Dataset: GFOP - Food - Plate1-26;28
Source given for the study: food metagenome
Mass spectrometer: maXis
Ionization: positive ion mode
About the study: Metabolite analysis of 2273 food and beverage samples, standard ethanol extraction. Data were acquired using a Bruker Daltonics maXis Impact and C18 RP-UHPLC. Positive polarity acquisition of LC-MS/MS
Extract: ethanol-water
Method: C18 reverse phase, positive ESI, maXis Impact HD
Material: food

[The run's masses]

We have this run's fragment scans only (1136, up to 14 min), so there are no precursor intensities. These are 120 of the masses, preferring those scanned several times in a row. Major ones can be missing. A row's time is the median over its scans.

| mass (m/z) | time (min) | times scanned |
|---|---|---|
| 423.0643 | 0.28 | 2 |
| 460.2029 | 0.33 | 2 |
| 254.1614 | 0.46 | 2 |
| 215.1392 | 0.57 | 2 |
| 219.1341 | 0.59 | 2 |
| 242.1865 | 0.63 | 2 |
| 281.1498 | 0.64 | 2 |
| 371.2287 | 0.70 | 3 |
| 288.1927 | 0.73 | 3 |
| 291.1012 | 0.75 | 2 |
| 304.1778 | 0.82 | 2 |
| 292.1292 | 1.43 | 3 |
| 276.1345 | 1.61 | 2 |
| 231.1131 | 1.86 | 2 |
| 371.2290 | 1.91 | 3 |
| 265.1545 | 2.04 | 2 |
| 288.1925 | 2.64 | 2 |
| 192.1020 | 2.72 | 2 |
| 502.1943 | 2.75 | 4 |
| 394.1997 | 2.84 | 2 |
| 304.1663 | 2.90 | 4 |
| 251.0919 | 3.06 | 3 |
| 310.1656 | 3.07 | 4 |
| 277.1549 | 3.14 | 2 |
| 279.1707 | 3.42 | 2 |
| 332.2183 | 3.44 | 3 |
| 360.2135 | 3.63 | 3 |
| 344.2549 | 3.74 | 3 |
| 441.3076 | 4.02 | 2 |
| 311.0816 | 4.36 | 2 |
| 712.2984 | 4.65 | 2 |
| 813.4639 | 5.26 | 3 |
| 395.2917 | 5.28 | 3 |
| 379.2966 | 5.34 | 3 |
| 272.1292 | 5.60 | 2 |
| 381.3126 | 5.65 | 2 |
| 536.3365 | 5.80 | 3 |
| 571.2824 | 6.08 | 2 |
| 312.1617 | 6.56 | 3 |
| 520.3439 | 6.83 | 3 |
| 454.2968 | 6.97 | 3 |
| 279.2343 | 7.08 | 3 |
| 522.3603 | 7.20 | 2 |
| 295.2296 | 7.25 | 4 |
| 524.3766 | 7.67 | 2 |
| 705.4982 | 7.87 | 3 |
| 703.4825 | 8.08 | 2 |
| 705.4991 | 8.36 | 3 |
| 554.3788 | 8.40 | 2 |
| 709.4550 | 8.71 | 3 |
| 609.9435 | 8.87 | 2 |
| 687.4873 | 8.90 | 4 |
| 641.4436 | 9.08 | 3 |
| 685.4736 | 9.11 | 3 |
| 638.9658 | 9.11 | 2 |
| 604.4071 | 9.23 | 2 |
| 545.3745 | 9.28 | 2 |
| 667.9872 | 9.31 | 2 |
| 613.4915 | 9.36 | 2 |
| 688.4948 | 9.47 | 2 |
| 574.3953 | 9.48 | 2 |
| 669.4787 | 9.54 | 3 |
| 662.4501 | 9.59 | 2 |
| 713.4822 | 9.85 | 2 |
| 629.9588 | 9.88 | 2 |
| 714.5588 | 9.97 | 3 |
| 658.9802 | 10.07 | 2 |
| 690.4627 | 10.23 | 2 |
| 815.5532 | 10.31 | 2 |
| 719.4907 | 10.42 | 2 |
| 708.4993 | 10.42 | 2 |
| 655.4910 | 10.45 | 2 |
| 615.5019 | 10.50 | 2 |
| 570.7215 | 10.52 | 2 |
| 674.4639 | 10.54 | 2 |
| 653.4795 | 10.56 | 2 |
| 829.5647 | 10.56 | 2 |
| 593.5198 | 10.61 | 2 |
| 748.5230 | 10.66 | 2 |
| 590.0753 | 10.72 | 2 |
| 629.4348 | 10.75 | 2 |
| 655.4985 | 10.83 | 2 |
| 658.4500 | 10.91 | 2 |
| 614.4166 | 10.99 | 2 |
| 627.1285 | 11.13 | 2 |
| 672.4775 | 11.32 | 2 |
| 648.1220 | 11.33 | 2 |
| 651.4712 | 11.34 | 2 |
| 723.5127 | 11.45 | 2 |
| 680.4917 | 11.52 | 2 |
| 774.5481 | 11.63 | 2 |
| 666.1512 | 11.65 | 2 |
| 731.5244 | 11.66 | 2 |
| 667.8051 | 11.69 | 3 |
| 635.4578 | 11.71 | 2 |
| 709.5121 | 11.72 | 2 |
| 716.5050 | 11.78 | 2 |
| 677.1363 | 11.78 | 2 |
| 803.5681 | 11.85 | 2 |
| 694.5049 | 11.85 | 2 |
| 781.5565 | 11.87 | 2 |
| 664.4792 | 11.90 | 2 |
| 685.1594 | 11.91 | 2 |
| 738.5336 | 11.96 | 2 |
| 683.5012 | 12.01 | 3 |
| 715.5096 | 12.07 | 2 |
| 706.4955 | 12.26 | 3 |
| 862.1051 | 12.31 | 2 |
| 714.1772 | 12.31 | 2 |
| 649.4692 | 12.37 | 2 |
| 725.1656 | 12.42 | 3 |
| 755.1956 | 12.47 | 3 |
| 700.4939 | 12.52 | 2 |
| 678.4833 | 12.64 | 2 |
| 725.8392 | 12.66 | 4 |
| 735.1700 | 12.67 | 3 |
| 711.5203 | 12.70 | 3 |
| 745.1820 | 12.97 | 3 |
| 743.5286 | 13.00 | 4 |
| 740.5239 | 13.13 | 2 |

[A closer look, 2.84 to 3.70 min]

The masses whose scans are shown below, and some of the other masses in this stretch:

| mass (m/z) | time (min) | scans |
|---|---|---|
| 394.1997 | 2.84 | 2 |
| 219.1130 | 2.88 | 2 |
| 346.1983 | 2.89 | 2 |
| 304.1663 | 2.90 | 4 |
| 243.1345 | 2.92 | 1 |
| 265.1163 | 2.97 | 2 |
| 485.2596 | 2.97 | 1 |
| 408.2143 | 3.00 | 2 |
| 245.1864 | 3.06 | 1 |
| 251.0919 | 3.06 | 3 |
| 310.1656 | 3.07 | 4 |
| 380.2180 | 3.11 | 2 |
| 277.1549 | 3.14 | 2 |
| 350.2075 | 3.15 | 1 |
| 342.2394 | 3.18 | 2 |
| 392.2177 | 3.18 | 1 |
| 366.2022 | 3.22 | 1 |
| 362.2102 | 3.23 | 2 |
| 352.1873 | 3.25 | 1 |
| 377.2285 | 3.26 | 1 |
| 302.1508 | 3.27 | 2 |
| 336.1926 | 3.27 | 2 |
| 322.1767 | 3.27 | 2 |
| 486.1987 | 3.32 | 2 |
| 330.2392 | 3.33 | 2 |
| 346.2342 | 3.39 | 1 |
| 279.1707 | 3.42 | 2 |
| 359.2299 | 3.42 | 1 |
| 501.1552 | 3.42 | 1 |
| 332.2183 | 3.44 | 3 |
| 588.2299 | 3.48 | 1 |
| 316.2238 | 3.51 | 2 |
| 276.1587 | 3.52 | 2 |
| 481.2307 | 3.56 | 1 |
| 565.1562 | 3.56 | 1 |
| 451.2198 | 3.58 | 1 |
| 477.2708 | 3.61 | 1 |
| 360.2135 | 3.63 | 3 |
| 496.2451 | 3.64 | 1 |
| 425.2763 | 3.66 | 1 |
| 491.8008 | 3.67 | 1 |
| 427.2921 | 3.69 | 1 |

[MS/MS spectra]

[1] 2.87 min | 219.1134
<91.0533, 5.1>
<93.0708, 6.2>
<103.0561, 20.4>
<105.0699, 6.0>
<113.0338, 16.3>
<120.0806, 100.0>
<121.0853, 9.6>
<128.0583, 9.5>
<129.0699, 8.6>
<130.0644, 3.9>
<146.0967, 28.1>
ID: Ion C12H15N2O2+, likely [M+H]+ of C12H14N2O2; structure open. Confidence 0.99. Class: Carboxylic acids and derivatives.
Fragment ions: 91.0533 C7H7+ (loss of C5H8N2O2) | 93.0708 C7H9+ (loss of C5H6N2O2) | 105.0699 C8H9+ (loss of C4H6N2O2) | 113.0338 C4H5N2O2+ (loss of C8H10) | 120.0806 C8H10N+ (loss of C4H5NO2) | 129.0699 C10H9+ (loss of C2H6N2O2) | 146.0967 C10H12N+ (loss of C2H3NO2)
Candidates for C12H14N2O2 [M+H]+, with the chance of each: Cyclo(L-Phe-Ala), CC1NC(=O)C(Cc2ccccc2)NC1=O (0.45) | none of these (0.55)

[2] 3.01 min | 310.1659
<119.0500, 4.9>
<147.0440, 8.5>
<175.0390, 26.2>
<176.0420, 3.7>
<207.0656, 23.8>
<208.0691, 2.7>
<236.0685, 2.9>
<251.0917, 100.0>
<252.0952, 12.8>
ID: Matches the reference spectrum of Sinapine. Formula C16H24NO5, ion [M]+, structure COc1cc(C=CC(=O)OCC[N+](C)(C)C)cc(OC)c1O. Compound class: Phenylpropanoids and polyketides > Cinnamic acids and derivatives.
Fragment ions: 119.0500 C8H7O+ (loss of C8H17NO4) | 147.0440 C9H7O2+ coumaroyl acylium | 207.0656 C11H11O4+ from *C(=O)C=Cc1cc(OC)c(O)c(OC)c1 | 251.0917 C13H15O5+ from *CCOC(=O)C=Cc1cc(OC)c(O)c(OC)c1

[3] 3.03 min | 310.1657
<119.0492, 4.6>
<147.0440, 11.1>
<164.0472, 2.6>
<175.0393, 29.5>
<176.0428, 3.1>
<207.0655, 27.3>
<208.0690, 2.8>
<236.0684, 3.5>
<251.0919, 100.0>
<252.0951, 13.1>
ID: [M]+, C16H24NO5, c1c(C=CC(=O)OCC[N+](C)(C)C)cc(OC)c(O)c1OC, Sinapine [level 2]. Compound class: Cinnamic acids and derivatives.
Fragment ions: 119.0492 C8H7O+ (loss of C8H17NO4) | 147.0440 C9H7O2+ coumaroyl acylium | 207.0655 C11H11O4+ from *C(=O)C=Cc1cc(OC)c(O)c(OC)c1 | 251.0919 C13H15O5+ from *CCOC(=O)C=Cc1cc(OC)c(O)c(OC)c1

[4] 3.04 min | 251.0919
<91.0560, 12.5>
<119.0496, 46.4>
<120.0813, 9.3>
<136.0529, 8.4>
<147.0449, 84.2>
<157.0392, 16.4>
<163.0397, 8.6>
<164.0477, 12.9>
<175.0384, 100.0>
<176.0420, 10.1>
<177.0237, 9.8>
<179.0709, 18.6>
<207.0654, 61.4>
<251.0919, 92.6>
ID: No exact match. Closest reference: Sinapic acid, COc1cc(C=CC(=O)O)cc(OC)c1O ([M+H-H2O]+ 207.0652), shifted by +44.0262 (+C2H4O). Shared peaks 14, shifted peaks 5. Ion formula C13H15O5+. The scaffold is a hypothesis.
Fragment ions: 119.0496 C8H7O+ (loss of C5H8O4) | 147.0449 C9H7O2+ (loss of C4H8O3) | 163.0397 C9H7O3+ (loss of C4H8O2) | 164.0477 C9H8O3+• | 175.0384 C10H7O3+ (loss of C3H8O2) | 179.0709 C10H11O3+ (loss of C3H4O2) | 207.0654 C11H11O4+ (loss of C2H4O) | 251.0919 precursor

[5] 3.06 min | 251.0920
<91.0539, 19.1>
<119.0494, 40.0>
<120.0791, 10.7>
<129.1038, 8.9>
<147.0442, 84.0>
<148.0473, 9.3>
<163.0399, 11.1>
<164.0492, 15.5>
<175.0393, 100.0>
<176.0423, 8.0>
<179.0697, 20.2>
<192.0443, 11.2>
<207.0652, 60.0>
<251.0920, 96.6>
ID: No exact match. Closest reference: Sinapic acid, COc1cc(C=CC(=O)O)cc(OC)c1O ([M+H]+ 225.0757), shifted by +26.0157 (+C2H2). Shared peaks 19, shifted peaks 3. Formula C13H14O5, [M+H]+. Treat the relationship as a lead only.
Fragment ions: 119.0494 C8H7O+ (loss of C5H8O4) | 147.0442 C9H7O2+ (loss of C4H8O3) | 175.0393 C10H7O3+ (loss of C3H8O2) | 179.0697 C10H11O3+ (loss of C3H4O2) | 207.0652 C11H11O4+ (loss of C2H4O) | 251.0920 precursor

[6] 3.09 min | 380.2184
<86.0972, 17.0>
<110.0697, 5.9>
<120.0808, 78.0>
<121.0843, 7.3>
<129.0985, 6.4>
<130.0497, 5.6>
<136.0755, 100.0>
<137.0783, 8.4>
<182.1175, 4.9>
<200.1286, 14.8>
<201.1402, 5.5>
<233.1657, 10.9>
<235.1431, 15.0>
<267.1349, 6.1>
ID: Tentatively Tyr-Val-Val, CC(C)C(NC(=O)C(NC(=O)C(N)Cc1ccc(O)cc1)C(C)C)C(=O)O or a related isomer (C19H29N3O5, [M+H]+). Confidence 0.52.
Fragment ions: 86.0972 C5H12N+ | 120.0808 C8H10N+ | 130.0497 C5H8NO3+ | 136.0755 C8H10NO+ | 182.1175 C10H16NO2+ (loss of C9H14N2O3) | 200.1286 C10H18NO3+ (loss of C9H12N2O2) | 201.1402 C13H17N2+ (loss of C6H13NO5) | 233.1657 C14H21N2O+ (loss of C5H9NO4) | 235.1431 C13H19N2O2+ (loss of C6H11NO3) | 267.1349 C13H19N2O4+ (loss of C6H11NO)
Candidates for C19H29N3O5 [M+H]+, with the chance of each: Tyr-Val-Val, CC(C)C(NC(=O)C(NC(=O)C(N)Cc1ccc(O)cc1)C(C)C)C(=O)O (0.35) | none of these (0.65)

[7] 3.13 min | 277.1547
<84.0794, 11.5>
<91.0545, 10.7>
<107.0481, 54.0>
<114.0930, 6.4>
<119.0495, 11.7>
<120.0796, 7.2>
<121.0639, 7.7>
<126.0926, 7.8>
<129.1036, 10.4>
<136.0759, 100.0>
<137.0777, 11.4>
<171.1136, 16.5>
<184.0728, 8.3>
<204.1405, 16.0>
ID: Tentative: Cyclo(Tyr-Leu) (C15H20N2O3, [M+H]+), c1cc(CC2NC(=O)C(CC(C)C)NC2=O)ccc1O, or a close isomer. Compound class: Carboxylic acids and derivatives.
Fragment ions: 91.0545 C7H7+ (loss of C8H14N2O3) | 107.0481 C7H7O+ (loss of C8H14N2O2) | 119.0495 C8H7O+ (loss of C7H14N2O2) | 121.0639 C8H9O+ (loss of C7H12N2O2) | 126.0926 C7H12NO+ (loss of C8H9NO2) | 136.0759 C8H10NO+ (loss of C7H11NO2) | 171.1136 C8H15N2O2+ (loss of C7H6O)

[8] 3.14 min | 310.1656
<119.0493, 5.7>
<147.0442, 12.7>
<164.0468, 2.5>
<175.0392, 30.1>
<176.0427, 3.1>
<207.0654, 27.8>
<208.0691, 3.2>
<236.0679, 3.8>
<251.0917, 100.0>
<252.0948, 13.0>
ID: [M]+, C16H24NO5, COc1cc(C=CC(=O)OCC[N+](C)(C)C)cc(OC)c1O, Sinapine [level 2]. Compound class: Phenylpropanoids and polyketides / Cinnamic acids and derivatives.
Fragment ions: 119.0493 C8H7O+ (loss of C8H17NO4) | 147.0442 C9H7O2+ coumaroyl acylium | 207.0654 C11H11O4+ from *C(=O)C=Cc1cc(OC)c(O)c(OC)c1 | 251.0917 C13H15O5+ from *CCOC(=O)C=Cc1cc(OC)c(O)c(OC)c1

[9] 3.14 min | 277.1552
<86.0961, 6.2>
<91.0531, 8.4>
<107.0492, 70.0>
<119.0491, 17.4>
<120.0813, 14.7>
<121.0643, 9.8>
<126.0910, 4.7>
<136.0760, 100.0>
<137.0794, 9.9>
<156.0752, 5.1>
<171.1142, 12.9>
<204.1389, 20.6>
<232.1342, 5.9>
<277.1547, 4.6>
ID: Formula C15H20N2O3, ion [M+H]+. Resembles Cyclo(Tyr-Leu) (CC(C)CC1NC(=O)C(Cc2ccc(O)cc2)NC1=O) but not peak for peak; possibly an isomer. Compound class: Organic acids and derivatives / Carboxylic acids and derivatives.
Fragment ions: 86.0961 C5H12N+ (loss of C10H9NO3) | 107.0492 C7H7O+ (loss of C8H14N2O2) | 119.0491 C8H7O+ (loss of C7H14N2O2) | 121.0643 C8H9O+ (loss of C7H12N2O2) | 126.0910 C7H12NO+ (loss of C8H9NO2) | 136.0760 C8H10NO+ (loss of C7H11NO2) | 171.1142 C8H15N2O2+ (loss of C7H6O) | 204.1389 C13H18NO+ (loss of C2H3NO2) | 232.1342 C14H18NO2+ (loss of CH3NO) | 277.1547 precursor

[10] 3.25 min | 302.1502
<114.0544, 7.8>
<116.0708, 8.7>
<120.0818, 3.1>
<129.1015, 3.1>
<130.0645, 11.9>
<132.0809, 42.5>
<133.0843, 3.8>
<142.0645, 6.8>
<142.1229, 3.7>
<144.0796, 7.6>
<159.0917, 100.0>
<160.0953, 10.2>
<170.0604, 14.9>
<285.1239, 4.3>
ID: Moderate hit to trp-pro, C1CCN(C(=O)C(N)Cc2c[nH]c3ccccc23)C1C(=O)O; C16H19N3O3 as [M+H]+. The formula is firmer than the structure.
Fragment ions: 132.0809 C9H10N+ (loss of C7H10N2O3) | 159.0917 C10H11N2+ (loss of C6H9NO3) | 170.0604 C11H8NO+ (loss of C5H12N2O2) | 285.1239 C16H17N2O3+ (loss of NH3)

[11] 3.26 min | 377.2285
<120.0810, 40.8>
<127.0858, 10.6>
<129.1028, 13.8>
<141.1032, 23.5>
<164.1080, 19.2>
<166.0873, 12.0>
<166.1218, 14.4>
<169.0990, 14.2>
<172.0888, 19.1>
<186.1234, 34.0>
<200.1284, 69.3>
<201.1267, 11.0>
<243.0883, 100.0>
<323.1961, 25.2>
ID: Best ion formula, uncertain: C17H33N2O7+. This scan alone may not settle the call. Confidence 0.72.
Fragment ions: 120.0810 C8H10N+ | 127.0858 C6H11N2O+ | 129.1028 C6H13N2O+ | 141.1032 C7H13N2O+ | 164.1080 C10H14NO+ | 166.0873 C9H12NO2+ | 166.1218 C10H16NO+ | 172.0888 C12H12O+• | 200.1284 C10H18NO3+ (loss of C7H15NO4) | 201.1267 C14H17O+ | 323.1961 C17H27N2O4+ (loss of 3 H2O)

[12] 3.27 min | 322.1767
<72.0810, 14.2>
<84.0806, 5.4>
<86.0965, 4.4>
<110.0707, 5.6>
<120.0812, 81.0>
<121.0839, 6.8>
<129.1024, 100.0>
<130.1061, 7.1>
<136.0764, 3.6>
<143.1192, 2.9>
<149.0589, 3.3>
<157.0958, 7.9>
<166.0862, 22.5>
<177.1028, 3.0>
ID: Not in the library, but it fragments like Valylphenylalanine (CC(C)C(N)C(=O)NC(Cc1ccccc1)C(=O)O) offset by +57.0215 = +C2H3NO. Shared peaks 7, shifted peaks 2. Ion C16H24N3O4+, neutral C16H23N3O4. The scaffold is a hypothesis.
Fragment ions: 72.0810 C4H10N+ | 120.0812 C8H10N+ | 129.1024 C6H13N2O+ (loss of C10H11NO3) | 136.0764 C8H10NO+ (loss of C8H14N2O3) | 166.0862 C9H12NO2+ (loss of C7H12N2O2) | 177.1028 C10H13N2O+ (loss of C6H11NO3)

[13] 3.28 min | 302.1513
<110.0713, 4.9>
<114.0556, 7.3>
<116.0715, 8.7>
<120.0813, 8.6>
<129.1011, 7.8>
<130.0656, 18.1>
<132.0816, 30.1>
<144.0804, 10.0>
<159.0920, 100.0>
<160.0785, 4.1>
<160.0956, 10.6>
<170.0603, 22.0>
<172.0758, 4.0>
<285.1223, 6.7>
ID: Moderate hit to trp-pro, NC(Cc1c[nH]c2ccccc12)C(=O)N1CCCC1C(=O)O; C16H19N3O3 as [M+H]+. The formula is firmer than the structure.
Fragment ions: 132.0816 C9H10N+ (loss of C7H10N2O3) | 144.0804 C10H10N+ (loss of C6H10N2O3) | 159.0920 C10H11N2+ (loss of C6H9NO3) | 170.0603 C11H8NO+ (loss of C5H12N2O2) | 285.1223 C16H17N2O3+ (loss of NH3)

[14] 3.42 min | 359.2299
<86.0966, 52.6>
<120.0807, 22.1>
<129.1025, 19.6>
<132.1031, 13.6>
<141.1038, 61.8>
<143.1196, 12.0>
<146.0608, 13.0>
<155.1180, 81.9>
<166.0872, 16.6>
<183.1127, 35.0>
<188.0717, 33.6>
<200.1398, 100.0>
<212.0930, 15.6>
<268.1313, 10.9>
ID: Tentatively Asn-Ile-Leu, CCC(C)C(NC(=O)C(N)CC(N)=O)C(=O)NC(CC(C)C)C(=O)O or a related isomer (C16H30N4O5, [M+H]+). Confidence 0.52.
Fragment ions: 86.0966 C5H12N+ | 120.0807 C8H10N+ | 129.1025 C6H13N2O+ | 132.1031 C6H14NO2+ | 141.1038 C7H13N2O+ | 146.0608 C9H8NO+ | 155.1180 C8H15N2O+ | 166.0872 C9H12NO2+ (loss of C7H19N3O3) | 183.1127 C9H15N2O2+ (loss of C7H16N2O3) | 188.0717 C11H10NO2+ | 200.1398 C9H18N3O2+ (loss of C7H13NO3) | 212.0930 C10H14NO4+ (loss of C6H17N3O) | 268.1313 C14H20O5+•

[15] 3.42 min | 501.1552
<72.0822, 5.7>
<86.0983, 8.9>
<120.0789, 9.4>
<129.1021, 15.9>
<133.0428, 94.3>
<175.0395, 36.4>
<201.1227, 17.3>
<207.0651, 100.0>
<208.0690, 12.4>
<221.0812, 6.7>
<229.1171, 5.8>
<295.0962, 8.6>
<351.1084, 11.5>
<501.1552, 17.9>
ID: Tentative formulas, best first: C21H29N2O10S+ 0.10. Low-mass fragments fit 72.0822 C4H10N+.

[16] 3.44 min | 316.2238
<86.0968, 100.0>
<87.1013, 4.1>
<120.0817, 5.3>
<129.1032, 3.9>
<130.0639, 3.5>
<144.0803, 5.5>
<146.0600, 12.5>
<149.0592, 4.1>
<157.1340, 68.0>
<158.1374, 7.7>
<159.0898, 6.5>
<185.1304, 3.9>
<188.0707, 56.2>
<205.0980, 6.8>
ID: Ion C15H30N3O4+, likely [M+H]+ of C15H29N3O4; structure open. Confidence 0.96.
Fragment ions: 86.0968 C5H12N+ | 120.0817 C8H10N+ | 144.0803 C10H10N+ | 146.0600 C9H8NO+ | 149.0592 C9H9O2+ | 157.1340 C8H17N2O+ (loss of C7H13NO3)
Candidates for C15H29N3O4 [M+H]+, with the chance of each: Leu-Ala-Leu, CC(C)CC(N)C(=O)NC(C)C(=O)NC(CC(C)C)C(=O)O (0.13) | Leu-Ala-Ile, CCC(C)C(NC(=O)C(C)NC(=O)C(N)CC(C)C)C(=O)O (0.04) | Ile-Ala-Leu, CCC(C)C(N)C(=O)NC(C)C(=O)NC(CC(C)C)C(=O)O (0.04) | Ile-Ala-Ile, CCC(C)C(N)C(=O)NC(C)C(=O)NC(C(=O)O)C(C)CC (0.03) | none of these (0.76)

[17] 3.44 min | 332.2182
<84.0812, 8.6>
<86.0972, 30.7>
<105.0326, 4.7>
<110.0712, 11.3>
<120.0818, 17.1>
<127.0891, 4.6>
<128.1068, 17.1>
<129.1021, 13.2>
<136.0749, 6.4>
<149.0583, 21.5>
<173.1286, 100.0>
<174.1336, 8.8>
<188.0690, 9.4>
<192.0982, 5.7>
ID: Ion C15H30N3O5+, likely [M+H]+ of C15H29N3O5; structure open. Confidence 0.93.
Fragment ions: 84.0812 C5H10N+ | 86.0972 C5H12N+ | 110.0712 C5H8N3+ | 120.0818 C8H10N+ | 128.1068 C7H14NO+ | 129.1021 C6H13N2O+ | 136.0749 C8H10NO+ | 149.0583 C7H7N3O+• | 173.1286 C8H17N2O2+ (loss of C7H13NO3) | 192.0982 C6H14N3O4+ (loss of C9H16O)
Candidates for C15H29N3O5 [M+H]+, with the chance of each: Ser-Leu-Leu, CC(C)CC(NC(=O)C(CC(C)C)NC(=O)C(N)CO)C(=O)O (0.08) | Ser-Leu-Ile, CCC(C)C(NC(=O)C(CC(C)C)NC(=O)C(N)CO)C(=O)O (0.05) | Ser-Ile-Ile, CCC(C)C(NC(=O)C(NC(=O)C(N)CO)C(C)CC)C(=O)O (0.05) | Ser-Ile-Leu, CCC(C)C(NC(=O)C(N)CO)C(=O)NC(CC(C)C)C(=O)O (0.04) | none of these (0.78)

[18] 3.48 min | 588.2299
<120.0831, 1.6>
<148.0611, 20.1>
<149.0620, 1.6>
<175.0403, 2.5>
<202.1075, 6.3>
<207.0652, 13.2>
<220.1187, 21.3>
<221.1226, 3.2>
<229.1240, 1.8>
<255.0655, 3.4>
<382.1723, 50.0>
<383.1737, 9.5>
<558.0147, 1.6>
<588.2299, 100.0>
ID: Best ion formula, uncertain: C27H34N5O10+. Confidence 0.54.
Fragment ions: 175.0403 C10H7O3+ | 202.1075 C9H16NO4+ | 207.0652 C11H11O4+ | 588.2299 precursor
Candidates for C27H33N5O10 [M+H]+, with the chance of each: COc1cc(C=CC(=O)OCC2OC(OCC(C)=CCNc3ncnc4nc[nH]c34)C(O)C(O)C2O)cc(OC)c1O (in silico) (0.10) | none of these (0.90)

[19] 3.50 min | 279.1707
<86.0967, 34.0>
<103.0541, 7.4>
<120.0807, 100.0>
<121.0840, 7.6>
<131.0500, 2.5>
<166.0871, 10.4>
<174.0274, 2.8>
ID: Tentatively H-Phe-Leu-OH, CC(C)CC(NC(=O)C(N)Cc1ccccc1)C(=O)O or a related isomer (C15H22N2O3, [M+H]+). Confidence 0.54. Class: Carboxylic acids and derivatives.
Fragment ions: 86.0967 C5H12N+ (loss of C10H11NO3) | 103.0541 C8H7+ (loss of C7H16N2O3) | 120.0807 C8H10N+ (loss of C7H13NO3) | 166.0871 C9H12NO2+ (loss of C6H11NO)

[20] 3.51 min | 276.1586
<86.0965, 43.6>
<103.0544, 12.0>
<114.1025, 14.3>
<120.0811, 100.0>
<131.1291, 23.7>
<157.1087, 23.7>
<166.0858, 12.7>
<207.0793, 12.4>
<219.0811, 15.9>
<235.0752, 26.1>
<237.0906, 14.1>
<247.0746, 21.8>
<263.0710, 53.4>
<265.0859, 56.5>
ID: Low-mass fragments fit 131.1291 C5H15N4+, 120.0811 C8H10N+, 103.0544 C8H7+, 86.0965 C5H12N+.

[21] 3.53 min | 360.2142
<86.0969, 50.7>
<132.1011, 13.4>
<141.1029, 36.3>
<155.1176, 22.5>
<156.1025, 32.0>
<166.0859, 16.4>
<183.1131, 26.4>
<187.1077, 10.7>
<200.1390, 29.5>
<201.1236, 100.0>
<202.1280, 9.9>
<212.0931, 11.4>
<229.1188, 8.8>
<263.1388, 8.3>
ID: Ion C16H30N3O6+, likely [M+H]+ of C16H29N3O6; structure open. Confidence 0.95. Class: Polypeptides.
Fragment ions: 86.0969 C5H12N+ | 132.1011 C6H14NO2+ | 141.1029 C7H13N2O+ | 155.1176 C8H15N2O+ | 156.1025 C8H14NO2+ | 166.0859 C9H12NO2+ (loss of C7H18N2O4) | 183.1131 C9H15N2O2+ (loss of C7H15NO4) | 187.1077 C8H15N2O3+ (loss of C8H15NO3) | 200.1390 C9H18N3O2+ (loss of C7H12O4) | 201.1236 C9H17N2O3+ (loss of C7H13NO3) | 212.0931 C10H14NO4+ (loss of C6H16N2O2) | 229.1188 C10H17N2O4+ (loss of C6H13NO2) | 263.1388 C14H19N2O3+
Candidates for C16H29N3O6 [M+H]+, with the chance of each: Asp-Ile-Ile, CCC(C)C(NC(=O)C(NC(=O)C(N)CC(=O)O)C(C)CC)C(=O)O (0.11) | Asp-Leu-Ile, CCC(C)C(NC(=O)C(CC(C)C)NC(=O)C(N)CC(=O)O)C(=O)O (0.08) | Asp-Leu-Leu, CC(C)CC(NC(=O)C(CC(C)C)NC(=O)C(N)CC(=O)O)C(=O)O (0.07) | Asp-Ile-Leu, CCC(C)C(NC(=O)C(N)CC(=O)O)C(=O)NC(CC(C)C)C(=O)O (0.07) | none of these (0.67)

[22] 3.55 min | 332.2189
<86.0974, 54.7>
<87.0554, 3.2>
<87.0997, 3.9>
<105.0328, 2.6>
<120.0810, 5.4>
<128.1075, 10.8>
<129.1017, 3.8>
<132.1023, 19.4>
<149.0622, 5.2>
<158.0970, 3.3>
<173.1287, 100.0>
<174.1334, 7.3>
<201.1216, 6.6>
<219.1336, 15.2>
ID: Ion C15H30N3O5+, likely [M+H]+ of C15H29N3O5; structure open. Confidence 0.96. Class: Carboxylic acids and derivatives.
Fragment ions: 86.0974 C5H12N+ | 120.0810 C8H10N+ | 128.1075 C7H14NO+ | 132.1023 C6H14NO2+ | 173.1287 C8H17N2O2+ (loss of C7H13NO3) | 219.1336 C9H19N2O4+ (loss of C6H11NO)
Candidates for C15H29N3O5 [M+H]+, with the chance of each: Ser-Ile-Ile, CCC(C)C(NC(=O)C(NC(=O)C(N)CO)C(C)CC)C(=O)O (0.16) | Ser-Ile-Leu, CCC(C)C(NC(=O)C(N)CO)C(=O)NC(CC(C)C)C(=O)O (0.10) | Ser-Leu-Leu, CC(C)CC(NC(=O)C(CC(C)C)NC(=O)C(N)CO)C(=O)O (0.04) | Ser-Leu-Ile, CCC(C)C(NC(=O)C(CC(C)C)NC(=O)C(N)CO)C(=O)O (0.04) | none of these (0.66)

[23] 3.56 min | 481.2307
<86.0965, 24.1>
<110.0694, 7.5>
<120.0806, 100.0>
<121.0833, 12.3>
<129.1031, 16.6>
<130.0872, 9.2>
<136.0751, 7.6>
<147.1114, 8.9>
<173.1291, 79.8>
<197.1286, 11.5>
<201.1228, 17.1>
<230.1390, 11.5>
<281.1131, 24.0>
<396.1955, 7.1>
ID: Ion C22H33N4O8+, likely [M+H]+ of C22H32N4O8; structure open. Confidence 0.92. Class: Polypeptides.
Fragment ions: 86.0965 C5H12N+ | 120.0806 C8H10N+ | 129.1031 C6H13N2O+ | 130.0872 C6H12NO2+ | 136.0751 C8H10NO+ | 173.1291 C8H17N2O2+ | 197.1286 C10H17N2O2+ | 201.1228 C9H17N2O3+ | 230.1390 C11H20NO4+ | 281.1131 C13H17N2O5+
Candidates for C22H32N4O8 [M+H]+, with the chance of each: CC(C)CC(NC(=O)C(N)CO)C(=O)NC(Cc1ccccc1)C(=O)NC(CC(=O)O)C(=O)O (in silico) (0.15) | CCC(C)C(NC(=O)C(N)CO)C(=O)NC(Cc1ccccc1)C(=O)NC(CC(=O)O)C(=O)O (in silico) (0.06) | none of these (0.79)

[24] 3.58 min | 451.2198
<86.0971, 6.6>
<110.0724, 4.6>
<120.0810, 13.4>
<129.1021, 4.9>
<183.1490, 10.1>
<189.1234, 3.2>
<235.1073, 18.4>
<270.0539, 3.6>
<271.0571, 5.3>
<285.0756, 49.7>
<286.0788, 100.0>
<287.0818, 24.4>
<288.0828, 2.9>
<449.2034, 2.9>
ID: Ion C21H31N4O7+, likely [M+H]+ of C21H30N4O7; structure open. Confidence 0.82. Class: Polypeptides. This scan alone may not settle the call.
Fragment ions: 86.0971 C5H12N+ | 110.0724 C5H8N3+ | 120.0810 C8H10N+ | 129.1021 C6H13N2O+ | 183.1490 C10H19N2O+ | 235.1073 C12H15N2O3+ | 271.0571 C10H11N2O7+ (loss of C11H20N2) | 286.0788 C11H14N2O7+•

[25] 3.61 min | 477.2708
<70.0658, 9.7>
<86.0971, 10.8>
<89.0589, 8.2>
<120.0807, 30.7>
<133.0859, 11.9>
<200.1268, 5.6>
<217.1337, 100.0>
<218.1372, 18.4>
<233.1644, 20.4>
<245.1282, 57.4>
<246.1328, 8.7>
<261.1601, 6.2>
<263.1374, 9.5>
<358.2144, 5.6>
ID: Ion C24H37N4O6+, likely [M+H]+ of C24H36N4O6; structure open. Confidence 0.92. Class: Polypeptides.
Fragment ions: 70.0658 C4H8N+ | 86.0971 C5H12N+ | 120.0807 C8H10N+ | 217.1337 C13H17N2O+ | 233.1644 C14H21N2O+ | 245.1282 C14H17N2O2+ | 261.1601 C15H21N2O2+ | 358.2144 C20H28N3O3+ (loss of C4H9NO3)
Candidates for C24H36N4O6 [M+H]+, with the chance of each: CC(C)CC(NC(=O)C(Cc1ccccc1)NC(=O)C1CCCN1)C(=O)NC(C(=O)O)C(C)O (in silico) (0.08) | CCC(C)C(NC(=O)C(Cc1ccccc1)NC(=O)C1CCCN1)C(=O)NC(C(=O)O)C(C)O (in silico) (0.05) | none of these (0.87)

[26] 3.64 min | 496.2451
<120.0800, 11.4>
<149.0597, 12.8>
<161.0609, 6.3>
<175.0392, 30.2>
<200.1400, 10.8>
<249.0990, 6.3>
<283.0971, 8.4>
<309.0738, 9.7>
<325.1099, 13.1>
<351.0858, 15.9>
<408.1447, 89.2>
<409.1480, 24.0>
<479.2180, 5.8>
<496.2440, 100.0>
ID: Ion C27H34N3O6+, likely [M+H]+ of C27H33N3O6; structure open. Confidence 0.76.
Fragment ions: 120.0800 C8H10N+ | 149.0597 C9H9O2+ | 161.0609 C10H9O2+ | 175.0392 C10H7O3+ | 200.1400 C9H18N3O2+ | 283.0971 C17H15O4+ | 309.0738 C16H11N3O4+• | 325.1099 C19H17O5+ (loss of C8H17N3O) | 351.0858 C20H15O6+ (loss of C7H19N3) | 408.1447 C23H22NO6+ (loss of C4H12N2) | 479.2180 C27H31N2O6+ (loss of NH3) | 496.2440 precursor
Candidates for C27H33N3O6 [M+H]+, with the chance of each: COc1ccc2cc1Oc1cc(cc(OC)c1O)C=CC(=O)NCCCCNCCCNC(=O)C=C2 (0.07) | COc1cc2cc(OC)c1C=CC(=O)NCCCCNCCCNC(=O)C=Cc1ccc(O)c(c1)O2 (0.04) | COc1cc2ccc1Oc1cc(cc(OC)c1O)C=CC(=O)NCCCCNCCCNC(=O)C=C2 (in silico) (0.04) | none of these (0.85)

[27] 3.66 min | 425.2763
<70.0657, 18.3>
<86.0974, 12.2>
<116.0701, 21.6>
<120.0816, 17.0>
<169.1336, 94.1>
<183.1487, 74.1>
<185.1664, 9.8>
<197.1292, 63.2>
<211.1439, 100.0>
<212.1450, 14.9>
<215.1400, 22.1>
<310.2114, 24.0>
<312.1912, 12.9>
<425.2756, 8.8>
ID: Ion C21H37N4O5+, likely [M+H]+ of C21H36N4O5; structure open. Confidence 0.99.
Fragment ions: 70.0657 C4H8N+ | 86.0974 C5H12N+ | 116.0701 C5H10NO2+ | 120.0816 C8H10N+ | 169.1336 C9H17N2O+ | 183.1487 C10H19N2O+ | 185.1664 C10H21N2O+ | 197.1292 C10H17N2O2+ | 211.1439 C11H19N2O2+ | 215.1400 C10H19N2O3+ | 310.2114 C16H28N3O3+ (loss of C5H9NO2) | 312.1912 C15H26N3O4+ (loss of C6H11NO) | 425.2756 precursor
Candidates for C21H36N4O5 [M+H]+, with the chance of each: CC(C)CC(N)C(=O)N1CCCC1C(=O)NC(C(=O)N1CCCC1C(=O)O)C(C)C (in silico) (0.14) | CCC(C)C(N)C(=O)N1CCCC1C(=O)NC(C(=O)N1CCCC1C(=O)O)C(C)C (in silico) (0.04) | none of these (0.82)

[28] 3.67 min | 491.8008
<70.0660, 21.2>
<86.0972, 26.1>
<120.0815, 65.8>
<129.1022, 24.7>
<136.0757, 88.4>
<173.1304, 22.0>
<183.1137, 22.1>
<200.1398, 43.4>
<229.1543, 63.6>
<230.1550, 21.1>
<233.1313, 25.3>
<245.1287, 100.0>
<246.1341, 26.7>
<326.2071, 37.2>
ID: Low-mass fragments fit 120.0815 C8H10N+, 86.0972 C5H12N+, 70.0660 C4H8N+.

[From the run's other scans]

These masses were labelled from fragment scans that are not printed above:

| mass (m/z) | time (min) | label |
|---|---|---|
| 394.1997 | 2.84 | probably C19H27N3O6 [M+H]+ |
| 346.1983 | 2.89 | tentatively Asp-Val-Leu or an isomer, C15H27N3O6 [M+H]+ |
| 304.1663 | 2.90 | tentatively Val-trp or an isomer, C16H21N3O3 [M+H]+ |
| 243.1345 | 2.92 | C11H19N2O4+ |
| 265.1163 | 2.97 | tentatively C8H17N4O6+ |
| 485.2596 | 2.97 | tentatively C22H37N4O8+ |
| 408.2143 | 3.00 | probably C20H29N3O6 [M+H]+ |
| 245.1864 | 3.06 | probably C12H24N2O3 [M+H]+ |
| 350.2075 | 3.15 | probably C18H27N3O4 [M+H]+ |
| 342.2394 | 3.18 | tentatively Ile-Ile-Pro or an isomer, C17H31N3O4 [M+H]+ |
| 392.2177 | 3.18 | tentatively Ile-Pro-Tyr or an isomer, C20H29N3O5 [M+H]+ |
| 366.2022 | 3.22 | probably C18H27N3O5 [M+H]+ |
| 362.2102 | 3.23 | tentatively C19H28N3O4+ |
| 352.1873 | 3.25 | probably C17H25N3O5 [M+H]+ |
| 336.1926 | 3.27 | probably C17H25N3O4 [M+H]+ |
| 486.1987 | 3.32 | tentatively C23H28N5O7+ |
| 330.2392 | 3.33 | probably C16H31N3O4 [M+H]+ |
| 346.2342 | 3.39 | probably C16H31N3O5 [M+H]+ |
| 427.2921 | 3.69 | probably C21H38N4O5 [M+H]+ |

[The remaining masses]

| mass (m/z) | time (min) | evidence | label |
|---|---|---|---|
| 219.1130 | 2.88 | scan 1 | probably C12H14N2O2 [M+H]+ |
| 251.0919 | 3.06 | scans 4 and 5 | probably C13H14O5 [M+H]+ |
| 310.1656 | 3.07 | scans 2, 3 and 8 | putatively Sinapine, C16H24NO5 [M]+ |
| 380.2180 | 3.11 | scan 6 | tentatively Tyr-Val-Val or an isomer, C19H29N3O5 [M+H]+ |
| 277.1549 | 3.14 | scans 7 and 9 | tentatively Cyclo(Tyr-Leu) or an isomer, C15H20N2O3 [M+H]+ |
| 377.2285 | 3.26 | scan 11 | tentatively C17H33N2O7+ |
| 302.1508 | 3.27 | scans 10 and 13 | tentatively trp-pro or an isomer, C16H19N3O3 [M+H]+ |
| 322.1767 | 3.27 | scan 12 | C16H24N3O4+ |
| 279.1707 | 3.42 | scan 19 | tentatively H-Phe-Leu-OH or an isomer, C15H22N2O3 [M+H]+ |
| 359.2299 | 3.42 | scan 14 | tentatively Asn-Ile-Leu or an isomer, C16H30N4O5 [M+H]+ |
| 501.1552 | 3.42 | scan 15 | no label |
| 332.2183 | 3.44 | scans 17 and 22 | probably C15H29N3O5 [M+H]+ |
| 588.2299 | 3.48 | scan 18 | tentatively C27H34N5O10+ |
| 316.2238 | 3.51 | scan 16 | probably C15H29N3O4 [M+H]+ |
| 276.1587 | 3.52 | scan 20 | no label |
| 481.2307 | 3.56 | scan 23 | probably C22H32N4O8 [M+H]+ |
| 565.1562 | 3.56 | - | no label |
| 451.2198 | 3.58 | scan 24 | probably C21H30N4O7 [M+H]+ |
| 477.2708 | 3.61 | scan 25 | probably C24H36N4O6 [M+H]+ |
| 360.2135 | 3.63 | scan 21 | probably C16H29N3O6 [M+H]+ |
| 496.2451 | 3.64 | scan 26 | probably C27H33N3O6 [M+H]+ |
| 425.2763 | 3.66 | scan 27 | probably C21H36N4O5 [M+H]+ |
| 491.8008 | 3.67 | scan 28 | no label |